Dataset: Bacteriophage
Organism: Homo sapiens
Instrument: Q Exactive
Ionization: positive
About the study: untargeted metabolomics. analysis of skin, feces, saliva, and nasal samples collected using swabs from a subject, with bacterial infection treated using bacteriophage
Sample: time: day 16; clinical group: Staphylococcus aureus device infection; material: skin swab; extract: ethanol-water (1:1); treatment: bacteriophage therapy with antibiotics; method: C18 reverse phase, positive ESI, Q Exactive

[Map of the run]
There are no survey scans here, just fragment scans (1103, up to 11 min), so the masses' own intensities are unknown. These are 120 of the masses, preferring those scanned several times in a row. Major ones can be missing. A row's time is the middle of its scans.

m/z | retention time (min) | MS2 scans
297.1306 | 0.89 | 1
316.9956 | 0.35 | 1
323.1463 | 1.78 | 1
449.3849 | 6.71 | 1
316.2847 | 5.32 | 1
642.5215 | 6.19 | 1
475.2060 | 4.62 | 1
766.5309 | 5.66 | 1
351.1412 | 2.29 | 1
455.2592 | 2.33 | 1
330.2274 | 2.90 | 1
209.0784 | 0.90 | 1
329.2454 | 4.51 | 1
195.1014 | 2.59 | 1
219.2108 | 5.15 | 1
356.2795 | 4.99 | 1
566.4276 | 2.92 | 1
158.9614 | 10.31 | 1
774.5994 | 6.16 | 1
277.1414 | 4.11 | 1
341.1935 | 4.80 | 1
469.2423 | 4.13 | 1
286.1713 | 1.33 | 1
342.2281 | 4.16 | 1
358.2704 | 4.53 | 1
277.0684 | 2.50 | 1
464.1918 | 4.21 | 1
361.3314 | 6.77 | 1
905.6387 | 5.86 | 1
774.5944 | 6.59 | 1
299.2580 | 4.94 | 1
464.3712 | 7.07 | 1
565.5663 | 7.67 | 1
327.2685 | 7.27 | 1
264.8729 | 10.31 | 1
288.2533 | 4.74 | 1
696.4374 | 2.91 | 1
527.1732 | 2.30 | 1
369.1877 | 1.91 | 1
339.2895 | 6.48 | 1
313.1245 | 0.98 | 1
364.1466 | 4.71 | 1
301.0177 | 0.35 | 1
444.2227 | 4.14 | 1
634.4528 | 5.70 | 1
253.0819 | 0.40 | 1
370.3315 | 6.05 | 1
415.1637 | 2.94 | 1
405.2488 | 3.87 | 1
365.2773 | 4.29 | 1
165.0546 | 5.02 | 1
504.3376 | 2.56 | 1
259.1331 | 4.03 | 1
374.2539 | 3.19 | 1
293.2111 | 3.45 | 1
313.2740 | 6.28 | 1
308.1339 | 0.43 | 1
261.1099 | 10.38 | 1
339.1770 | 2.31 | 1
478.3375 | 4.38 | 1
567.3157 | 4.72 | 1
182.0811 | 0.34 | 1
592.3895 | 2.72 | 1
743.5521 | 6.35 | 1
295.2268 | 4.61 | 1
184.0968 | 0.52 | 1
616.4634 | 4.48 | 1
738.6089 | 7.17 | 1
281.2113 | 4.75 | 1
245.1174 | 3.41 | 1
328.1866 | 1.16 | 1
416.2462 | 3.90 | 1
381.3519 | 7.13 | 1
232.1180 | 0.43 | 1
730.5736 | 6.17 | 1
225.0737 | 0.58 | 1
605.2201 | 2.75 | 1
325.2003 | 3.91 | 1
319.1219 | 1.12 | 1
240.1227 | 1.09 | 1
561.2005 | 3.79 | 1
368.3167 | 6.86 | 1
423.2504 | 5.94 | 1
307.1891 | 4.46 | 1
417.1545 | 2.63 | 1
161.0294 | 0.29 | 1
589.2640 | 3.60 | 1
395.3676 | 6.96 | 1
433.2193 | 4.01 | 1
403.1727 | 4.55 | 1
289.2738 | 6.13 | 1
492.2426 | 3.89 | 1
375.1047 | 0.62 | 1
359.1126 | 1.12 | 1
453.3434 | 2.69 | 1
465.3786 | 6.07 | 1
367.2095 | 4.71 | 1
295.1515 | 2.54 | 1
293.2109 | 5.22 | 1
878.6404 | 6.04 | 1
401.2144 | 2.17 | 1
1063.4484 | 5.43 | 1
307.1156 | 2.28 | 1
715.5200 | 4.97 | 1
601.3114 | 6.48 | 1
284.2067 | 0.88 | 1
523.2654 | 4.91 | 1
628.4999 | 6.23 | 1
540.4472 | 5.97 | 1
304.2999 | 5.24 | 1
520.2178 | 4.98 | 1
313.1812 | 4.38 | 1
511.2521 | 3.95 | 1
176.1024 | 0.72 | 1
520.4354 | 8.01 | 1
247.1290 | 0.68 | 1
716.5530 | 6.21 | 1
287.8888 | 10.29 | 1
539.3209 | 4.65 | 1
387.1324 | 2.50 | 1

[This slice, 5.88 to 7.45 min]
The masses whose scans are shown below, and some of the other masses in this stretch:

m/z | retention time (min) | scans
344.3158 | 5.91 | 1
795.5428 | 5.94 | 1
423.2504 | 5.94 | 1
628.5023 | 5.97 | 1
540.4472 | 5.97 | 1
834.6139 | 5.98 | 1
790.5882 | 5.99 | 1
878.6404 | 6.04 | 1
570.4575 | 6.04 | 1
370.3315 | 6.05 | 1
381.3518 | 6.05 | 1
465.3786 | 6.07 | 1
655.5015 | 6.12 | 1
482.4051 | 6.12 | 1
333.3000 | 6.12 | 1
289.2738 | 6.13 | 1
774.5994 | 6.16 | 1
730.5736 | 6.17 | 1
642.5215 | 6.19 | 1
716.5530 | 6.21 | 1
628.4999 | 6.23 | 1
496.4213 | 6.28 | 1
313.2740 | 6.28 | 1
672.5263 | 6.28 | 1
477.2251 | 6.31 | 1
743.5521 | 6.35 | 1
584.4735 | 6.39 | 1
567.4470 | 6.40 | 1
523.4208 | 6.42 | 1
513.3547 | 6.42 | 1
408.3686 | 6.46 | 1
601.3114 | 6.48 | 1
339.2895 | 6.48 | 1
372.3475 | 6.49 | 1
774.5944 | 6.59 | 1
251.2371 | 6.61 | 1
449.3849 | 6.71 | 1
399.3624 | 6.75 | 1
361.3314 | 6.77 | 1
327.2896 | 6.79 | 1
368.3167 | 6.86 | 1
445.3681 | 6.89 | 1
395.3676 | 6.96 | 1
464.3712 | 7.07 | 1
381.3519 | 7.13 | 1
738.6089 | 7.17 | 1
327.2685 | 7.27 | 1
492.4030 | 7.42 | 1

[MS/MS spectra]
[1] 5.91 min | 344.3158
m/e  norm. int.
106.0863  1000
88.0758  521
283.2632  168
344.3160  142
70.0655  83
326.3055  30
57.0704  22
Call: Likely N,N-bis(2-hydroxyethyl)hexadecanamide, CCCCCCCCCCCCCCCC(=O)N(CCO)CCO or a close isomer (C20H41NO3, [M+H]+). Confidence 0.78. Class: Fatty Acyls.
Peak formulas, by exact mass:
- 70.0655: C4H8N+
- 88.0758: C4H10NO+
- 106.0863: C4H12NO2+
- 283.2632: C18H35O2+
- 344.3160: C20H42NO3+ (precursor)

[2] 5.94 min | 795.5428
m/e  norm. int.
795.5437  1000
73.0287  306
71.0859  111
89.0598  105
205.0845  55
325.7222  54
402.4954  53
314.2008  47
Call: Likely formula C39H80O14 ([M+Na]+, ion C39H80NaO14+). This ion alone may not settle the call. Confidence 0.71.
Peak formulas, by exact mass:
- 71.0859: C5H11+
- 73.0287: C3H5O2+
- 89.0598: C4H9O2+
- 795.5437: C39H80NaO14+ (precursor)

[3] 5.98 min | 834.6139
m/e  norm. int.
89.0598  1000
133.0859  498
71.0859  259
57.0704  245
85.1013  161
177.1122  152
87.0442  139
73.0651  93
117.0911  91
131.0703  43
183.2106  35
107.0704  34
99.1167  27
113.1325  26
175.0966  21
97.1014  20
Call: Likely formula C41H84O15 ([M+NH4]+, ion C41H88NO15+). Confidence 0.83. Class: Organooxygen compounds.
Chance of each structure for C41H84O15 [M+NH4]+:
- CCCCCCCCCCCCCOCCOCCOCCOCCOCCOCCOCCOCCOCCOCCOCCOCCOCCOCCO 0.28
- CC(C)CCCCCCCCCCOCCOCCOCCOCCOCCOCCOCCOCCOCCOCCOCCOCCOCCOCCO 0.06
- none of these 0.66
Peak formulas, by exact mass:
- 57.0704: C4H9+
- 71.0859: C5H11+
- 73.0651: C4H9O+
- 85.1013: C6H13+
- 87.0442: C4H7O2+
- 89.0598: C4H9O2+
- 117.0911: C6H13O2+
- 131.0703: C6H11O3+
- 133.0859: C6H13O3+
- 177.1122: C8H17O4+

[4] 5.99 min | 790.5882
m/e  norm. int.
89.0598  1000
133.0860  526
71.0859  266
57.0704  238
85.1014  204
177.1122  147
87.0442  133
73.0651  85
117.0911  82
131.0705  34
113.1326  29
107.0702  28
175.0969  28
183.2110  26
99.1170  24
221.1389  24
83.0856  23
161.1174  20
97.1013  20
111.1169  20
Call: Comes out with scan 2, and together they fit one molecule, C39H80O14, as [M+Na]+ there and [M+NH4]+ here. That would make the ion C39H84NO14+.
Chance of each structure for C39H80O14 [M+NH4]+:
- CCCCCCCCCCCCCOCCOCCOCCOCCOCCOCCOCCOCCOCCOCCOCCOCCOCCO 0.26
- CC(C)CCCCCCCCCCOCCOCCOCCOCCOCCOCCOCCOCCOCCOCCOCCOCCOCCO 0.05
- none of these 0.69
Peak formulas, by exact mass:
- 57.0704: C4H9+
- 71.0859: C5H11+
- 73.0651: C4H9O+
- 85.1014: C6H13+
- 87.0442: C4H7O2+
- 89.0598: C4H9O2+
- 117.0911: C6H13O2+
- 133.0860: C6H13O3+
- 177.1122: C8H17O4+

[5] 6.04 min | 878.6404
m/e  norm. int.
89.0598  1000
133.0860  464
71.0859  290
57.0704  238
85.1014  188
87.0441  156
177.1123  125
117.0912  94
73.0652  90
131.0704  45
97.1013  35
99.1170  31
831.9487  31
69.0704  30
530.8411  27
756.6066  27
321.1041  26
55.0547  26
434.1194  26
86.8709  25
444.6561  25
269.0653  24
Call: [M+NH4]+ of C43H88O16; a weak lead is CCCCCCCCCCCCCOCCOCCOCCOCCOCCOCCOCCOCCOCCOCCOCCOCCOCCOCCOCCO or something close to it. Confidence 0.51.
Chance of each structure for C43H88O16 [M+NH4]+:
- CCCCCCCCCCCCCOCCOCCOCCOCCOCCOCCOCCOCCOCCOCCOCCOCCOCCOCCOCCO 0.28
- CC(C)CCCCCCCCCCOCCOCCOCCOCCOCCOCCOCCOCCOCCOCCOCCOCCOCCOCCOCCO 0.07
- none of these 0.65
Peak formulas, by exact mass:
- 57.0704: C4H9+
- 71.0859: C5H11+
- 73.0652: C4H9O+
- 85.1014: C6H13+
- 87.0441: C4H7O2+
- 89.0598: C4H9O2+
- 117.0912: C6H13O2+
- 131.0704: C6H11O3+
- 133.0860: C6H13O3+
- 177.1123: C8H17O4+

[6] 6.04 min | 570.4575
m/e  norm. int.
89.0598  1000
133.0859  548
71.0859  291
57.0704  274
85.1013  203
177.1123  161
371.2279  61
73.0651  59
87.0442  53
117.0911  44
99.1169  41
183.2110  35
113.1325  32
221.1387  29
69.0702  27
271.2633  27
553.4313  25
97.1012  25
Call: [M+NH4]+ of C29H60O9; a weak lead is CCCCCCCCCCCCCOCCOCCOCCOCCOCCOCCOCCOCCO or something close to it. Confidence 0.52. Class: Organooxygen compounds.
Chance of each structure for C29H60O9 [M+NH4]+:
- CCCCCCCCCCCCCOCCOCCOCCOCCOCCOCCOCCOCCO 0.41
- CC(C)CCCCCCCCCCOCCOCCOCCOCCOCCOCCOCCOCCO 0.10
- none of these 0.49
Peak formulas, by exact mass:
- 57.0704: C4H9+
- 71.0859: C5H11+
- 73.0651: C4H9O+
- 85.1013: C6H13+
- 87.0442: C4H7O2+
- 89.0598: C4H9O2+
- 99.1169: C7H15+
- 117.0911: C6H13O2+
- 133.0859: C6H13O3+
- 177.1123: C8H17O4+
- 371.2279: C16H35O9+

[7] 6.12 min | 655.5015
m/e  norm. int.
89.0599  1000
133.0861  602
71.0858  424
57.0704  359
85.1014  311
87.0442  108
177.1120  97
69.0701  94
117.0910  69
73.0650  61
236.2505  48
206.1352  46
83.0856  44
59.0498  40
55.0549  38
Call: [M+H]+ of C34H70O11; a weak lead is CCCCCCCCCCCCCCOCCOCCOCCOCCOCCOCCOCCOCCOCCOCCO or something close to it. Confidence 0.68. Class: Organooxygen compounds.
Peak formulas, by exact mass:
- 57.0704: C4H9+
- 69.0701: C5H9+
- 71.0858: C5H11+
- 73.0650: C4H9O+
- 83.0856: C6H11+
- 85.1014: C6H13+
- 87.0442: C4H7O2+
- 89.0599: C4H9O2+
- 117.0910: C6H13O2+
- 133.0861: C6H13O3+
- 177.1120: C8H17O4+

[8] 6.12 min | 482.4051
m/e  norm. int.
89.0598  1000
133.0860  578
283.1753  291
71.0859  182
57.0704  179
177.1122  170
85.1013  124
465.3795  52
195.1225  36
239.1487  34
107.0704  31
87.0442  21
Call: Likely formula C25H52O7 ([M+NH4]+, ion C25H56NO7+). Confidence 0.90. Class: Organooxygen compounds.
Chance of each structure for C25H52O7 [M+NH4]+:
- CCCCCCCCCCCCCOCCOCCOCCOCCOCCOCCO 0.28
- CCCCCCCCCCCC(C)OCCOCCOCCOCCOCCOCCO (in silico) 0.06
- none of these 0.66
Peak formulas, by exact mass:
- 57.0704: C4H9+
- 71.0859: C5H11+
- 85.1013: C6H13+
- 283.1753: C12H27O7+
- 465.3795: C25H53O7+

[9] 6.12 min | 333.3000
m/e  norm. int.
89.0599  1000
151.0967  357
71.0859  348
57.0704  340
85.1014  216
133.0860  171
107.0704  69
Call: [M+H]+ of C19H40O4; a weak lead is 2-[2-(2-tridecoxyethoxy)ethoxy]ethanol, CCCCCCCCCCCCCOCCOCCOCCO or something close to it. Confidence 0.65. Class: Organooxygen compounds.
Peak formulas, by exact mass:
- 57.0704: C4H9+
- 71.0859: C5H11+
- 85.1014: C6H13+
- 107.0704: C4H11O3+
- 151.0967: C6H15O4+

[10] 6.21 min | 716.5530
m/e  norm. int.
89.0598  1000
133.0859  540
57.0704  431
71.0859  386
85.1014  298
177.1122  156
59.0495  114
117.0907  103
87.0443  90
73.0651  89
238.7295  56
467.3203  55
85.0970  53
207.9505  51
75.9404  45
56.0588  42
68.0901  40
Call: [M+NH4]+ of C36H74O12; a weak lead is CCCCCCCCCCCCCCOCCOCCOCCOCCOCCOCCOCCOCCOCCOCCOCCO or something close to it. Confidence 0.55. Class: Organooxygen compounds.
Peak formulas, by exact mass:
- 57.0704: C4H9+
- 59.0495: C3H7O+
- 71.0859: C5H11+
- 73.0651: C4H9O+
- 85.1014: C6H13+
- 87.0443: C4H7O2+
- 89.0598: C4H9O2+
- 117.0907: C6H13O2+
- 133.0859: C6H13O3+
- 177.1122: C8H17O4+

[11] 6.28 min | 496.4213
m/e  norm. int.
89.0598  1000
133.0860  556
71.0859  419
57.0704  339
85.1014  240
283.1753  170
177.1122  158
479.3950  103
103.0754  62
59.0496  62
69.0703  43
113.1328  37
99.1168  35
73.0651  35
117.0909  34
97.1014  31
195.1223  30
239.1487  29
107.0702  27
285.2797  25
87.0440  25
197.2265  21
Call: [M+NH4]+ of C26H54O7; a weak lead is 3,6,9,12,15,18-Hexaoxadotriacontan-1-ol, CCCCCCCCCCCCCCOCCOCCOCCOCCOCCOCCO or something close to it. Confidence 0.58. Class: Organooxygen compounds.
Peak formulas, by exact mass:
- 57.0704: C4H9+
- 59.0496: C3H7O+
- 69.0703: C5H9+
- 71.0859: C5H11+
- 85.1014: C6H13+
- 103.0754: C5H11O2+
- 283.1753: C12H27O7+
- 479.3950: C26H55O7+

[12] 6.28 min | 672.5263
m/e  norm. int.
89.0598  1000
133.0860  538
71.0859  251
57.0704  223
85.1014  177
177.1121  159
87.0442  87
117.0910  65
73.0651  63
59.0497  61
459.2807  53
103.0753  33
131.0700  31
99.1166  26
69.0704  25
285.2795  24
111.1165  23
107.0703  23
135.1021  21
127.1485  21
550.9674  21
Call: [M+NH4]+ of C34H70O11; a weak lead is CCCCCCCCCCCCCCOCCOCCOCCOCCOCCOCCOCCOCCOCCOCCO or something close to it. Confidence 0.59. Class: Organooxygen compounds.
Peak formulas, by exact mass:
- 57.0704: C4H9+
- 59.0497: C3H7O+
- 71.0859: C5H11+
- 73.0651: C4H9O+
- 85.1014: C6H13+
- 87.0442: C4H7O2+
- 89.0598: C4H9O2+
- 117.0910: C6H13O2+
- 133.0860: C6H13O3+
- 177.1121: C8H17O4+
- 459.2807: C20H43O11+

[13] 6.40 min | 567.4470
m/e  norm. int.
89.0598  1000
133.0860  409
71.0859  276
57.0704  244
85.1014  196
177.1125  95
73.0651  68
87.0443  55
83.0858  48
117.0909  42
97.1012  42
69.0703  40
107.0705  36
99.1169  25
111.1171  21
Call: [M+H]+ of C30H62O9; a weak lead is CCCCCCCCCCCCCCOCCOCCOCCOCCOCCOCCOCCOCCO or something close to it. Confidence 0.52. Class: Organooxygen compounds.
Peak formulas, by exact mass:
- 57.0704: C4H9+
- 71.0859: C5H11+
- 73.0651: C4H9O+
- 83.0858: C6H11+
- 85.1014: C6H13+
- 87.0443: C4H7O2+
- 89.0598: C4H9O2+
- 97.1012: C7H13+
- 117.0909: C6H13O2+
- 133.0860: C6H13O3+
- 177.1125: C8H17O4+

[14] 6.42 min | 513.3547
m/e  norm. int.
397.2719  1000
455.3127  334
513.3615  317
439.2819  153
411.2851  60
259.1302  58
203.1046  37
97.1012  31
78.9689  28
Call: Best ion formula, uncertain: C30H50NaO5+. Confidence 0.60.
Peak formulas, by exact mass:
- 259.1302: C14H20NaO3+
- 397.2719: C24H38NaO3+
- 439.2819: C26H40NaO4+
- 455.3127: C27H44NaO4+
- 513.3615: C30H50NaO5+ (precursor)

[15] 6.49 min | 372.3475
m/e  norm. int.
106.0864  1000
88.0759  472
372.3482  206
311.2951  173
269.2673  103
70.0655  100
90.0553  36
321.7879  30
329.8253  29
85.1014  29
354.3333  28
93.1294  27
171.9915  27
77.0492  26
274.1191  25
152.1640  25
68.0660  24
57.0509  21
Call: Likely N,N-bis(2-hydroxyethyl)octadecanamide, CCCCCCCCCCCCCCCCCC(=O)N(CCO)CCO or a close isomer (C22H45NO3, [M+H]+). Confidence 0.76. Class: Fatty Acyls.
Peak formulas, by exact mass:
- 70.0655: C4H8N+
- 88.0759: C4H10NO+
- 106.0864: C4H12NO2+
- 311.2951: C20H39O2+
- 372.3482: C22H46NO3+ (precursor)

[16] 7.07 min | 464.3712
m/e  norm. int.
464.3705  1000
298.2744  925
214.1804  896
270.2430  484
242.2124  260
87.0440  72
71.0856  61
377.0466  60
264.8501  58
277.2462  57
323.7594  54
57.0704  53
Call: By mass alone: 87.0440 C4H7O2+, 71.0856 C5H11+, 57.0704 C4H9+. Tentative formulas, best first: C26H51NNaO4+, score 0.09. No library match.

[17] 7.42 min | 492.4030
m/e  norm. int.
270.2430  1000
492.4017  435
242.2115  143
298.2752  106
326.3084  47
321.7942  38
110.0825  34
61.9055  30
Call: Tentative formulas, best first: C30H54NO4+, score 0.28. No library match.

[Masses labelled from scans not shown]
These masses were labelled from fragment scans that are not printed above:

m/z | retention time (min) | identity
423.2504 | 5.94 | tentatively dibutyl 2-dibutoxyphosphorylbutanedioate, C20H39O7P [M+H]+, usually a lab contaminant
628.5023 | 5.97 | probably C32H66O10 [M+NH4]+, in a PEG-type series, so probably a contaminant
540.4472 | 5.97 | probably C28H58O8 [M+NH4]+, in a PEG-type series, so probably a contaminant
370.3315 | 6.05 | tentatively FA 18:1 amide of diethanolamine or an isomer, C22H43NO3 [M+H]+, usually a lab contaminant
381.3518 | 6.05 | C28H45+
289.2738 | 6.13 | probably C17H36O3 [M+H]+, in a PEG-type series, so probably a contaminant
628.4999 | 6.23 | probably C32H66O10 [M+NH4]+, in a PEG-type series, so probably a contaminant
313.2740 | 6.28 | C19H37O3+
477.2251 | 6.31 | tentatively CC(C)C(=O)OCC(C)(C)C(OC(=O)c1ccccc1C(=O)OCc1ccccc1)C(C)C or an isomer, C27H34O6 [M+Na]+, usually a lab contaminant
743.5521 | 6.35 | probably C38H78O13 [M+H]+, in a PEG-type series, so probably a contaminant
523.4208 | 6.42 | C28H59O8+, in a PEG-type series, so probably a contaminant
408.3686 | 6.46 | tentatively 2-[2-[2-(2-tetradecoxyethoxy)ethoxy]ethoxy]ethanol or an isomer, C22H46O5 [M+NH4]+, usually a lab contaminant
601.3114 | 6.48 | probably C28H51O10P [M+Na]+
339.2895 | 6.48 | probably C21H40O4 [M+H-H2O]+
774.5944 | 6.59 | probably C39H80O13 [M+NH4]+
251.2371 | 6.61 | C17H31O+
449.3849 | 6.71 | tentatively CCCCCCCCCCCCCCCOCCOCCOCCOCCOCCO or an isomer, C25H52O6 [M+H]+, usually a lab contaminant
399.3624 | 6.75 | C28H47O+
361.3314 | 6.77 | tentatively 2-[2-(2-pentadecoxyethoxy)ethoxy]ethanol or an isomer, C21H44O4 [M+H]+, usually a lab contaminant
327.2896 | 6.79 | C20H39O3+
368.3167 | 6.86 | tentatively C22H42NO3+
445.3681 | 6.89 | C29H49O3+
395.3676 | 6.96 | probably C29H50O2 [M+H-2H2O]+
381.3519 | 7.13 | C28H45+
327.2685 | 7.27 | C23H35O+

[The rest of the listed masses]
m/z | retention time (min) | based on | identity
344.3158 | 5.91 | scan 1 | likely N,N-bis(2-hydroxyethyl)hexadecanamide or an isomer, C20H41NO3 [M+H]+, usually a lab contaminant
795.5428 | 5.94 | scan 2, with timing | probably [M+Na]+ of the molecule that gives 790.5882 (C39H80O14), in a PEG-type series, so probably a contaminant
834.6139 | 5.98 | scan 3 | probably C41H84O15 [M+NH4]+, in a PEG-type series, so probably a contaminant
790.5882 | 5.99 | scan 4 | probably C39H80O14 [M+NH4]+, in a PEG-type series, so probably a contaminant
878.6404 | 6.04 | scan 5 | tentatively CCCCCCCCCCCCCOCCOCCOCCOCCOCCOCCOCCOCCOCCOCCOCCOCCOCCOCCOCCO or an isomer, C43H88O16 [M+NH4]+, usually a lab contaminant
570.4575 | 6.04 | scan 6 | tentatively CCCCCCCCCCCCCOCCOCCOCCOCCOCCOCCOCCOCCO or an isomer, C29H60O9 [M+NH4]+, usually a lab contaminant
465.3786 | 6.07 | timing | probably [M+H]+ of the molecule that gives 482.4051 (C25H52O7), in a PEG-type series, so probably a contaminant
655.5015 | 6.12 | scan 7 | tentatively CCCCCCCCCCCCCCOCCOCCOCCOCCOCCOCCOCCOCCOCCOCCO or an isomer, C34H70O11 [M+H]+, usually a lab contaminant
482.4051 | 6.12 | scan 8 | probably C25H52O7 [M+NH4]+, in a PEG-type series, so probably a contaminant
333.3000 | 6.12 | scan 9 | tentatively 2-[2-(2-tridecoxyethoxy)ethoxy]ethanol or an isomer, C19H40O4 [M+H]+, usually a lab contaminant
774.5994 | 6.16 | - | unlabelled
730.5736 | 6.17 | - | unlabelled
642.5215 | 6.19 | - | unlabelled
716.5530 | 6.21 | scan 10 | tentatively CCCCCCCCCCCCCCOCCOCCOCCOCCOCCOCCOCCOCCOCCOCCOCCO or an isomer, C36H74O12 [M+NH4]+, usually a lab contaminant
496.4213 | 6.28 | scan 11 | tentatively 3,6,9,12,15,18-Hexaoxadotriacontan-1-ol or an isomer, C26H54O7 [M+NH4]+, usually a lab contaminant
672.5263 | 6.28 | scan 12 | tentatively CCCCCCCCCCCCCCOCCOCCOCCOCCOCCOCCOCCOCCOCCOCCO or an isomer, C34H70O11 [M+NH4]+, usually a lab contaminant
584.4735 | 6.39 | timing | probably [M+NH4]+ of the molecule that gives 567.4470 (tentatively CCCCCCCCCCCCCCOCCOCCOCCOCCOCCOCCOCCOCCO or an isomer), usually a lab contaminant
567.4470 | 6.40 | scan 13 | tentatively CCCCCCCCCCCCCCOCCOCCOCCOCCOCCOCCOCCOCCO or an isomer, C30H62O9 [M+H]+, usually a lab contaminant
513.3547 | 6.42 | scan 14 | tentatively C30H50NaO5+
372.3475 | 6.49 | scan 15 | likely N,N-bis(2-hydroxyethyl)octadecanamide or an isomer, C22H45NO3 [M+H]+, usually a lab contaminant
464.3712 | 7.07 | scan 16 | unlabelled
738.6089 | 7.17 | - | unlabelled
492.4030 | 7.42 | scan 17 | unlabelled

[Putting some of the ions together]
- At 5.99 min, 2 masses probably come from one molecule, C39H80O14, in a PEG-type series, so probably a contaminant: 790.5882 [M+NH4]+ and 795.5428 [M+Na]+.
- At 6.12 min, 2 masses probably come from one molecule, C25H52O7, in a PEG-type series, so probably a contaminant: 482.4051 [M+NH4]+ and 465.3786 [M+H]+.
- At 6.40 min, 2 masses probably come from one molecule, tentatively CCCCCCCCCCCCCCOCCOCCOCCOCCOCCOCCOCCOCCO or an isomer (C30H62O9), usually a lab contaminant: 567.4470 [M+H]+ and 584.4735 [M+NH4]+.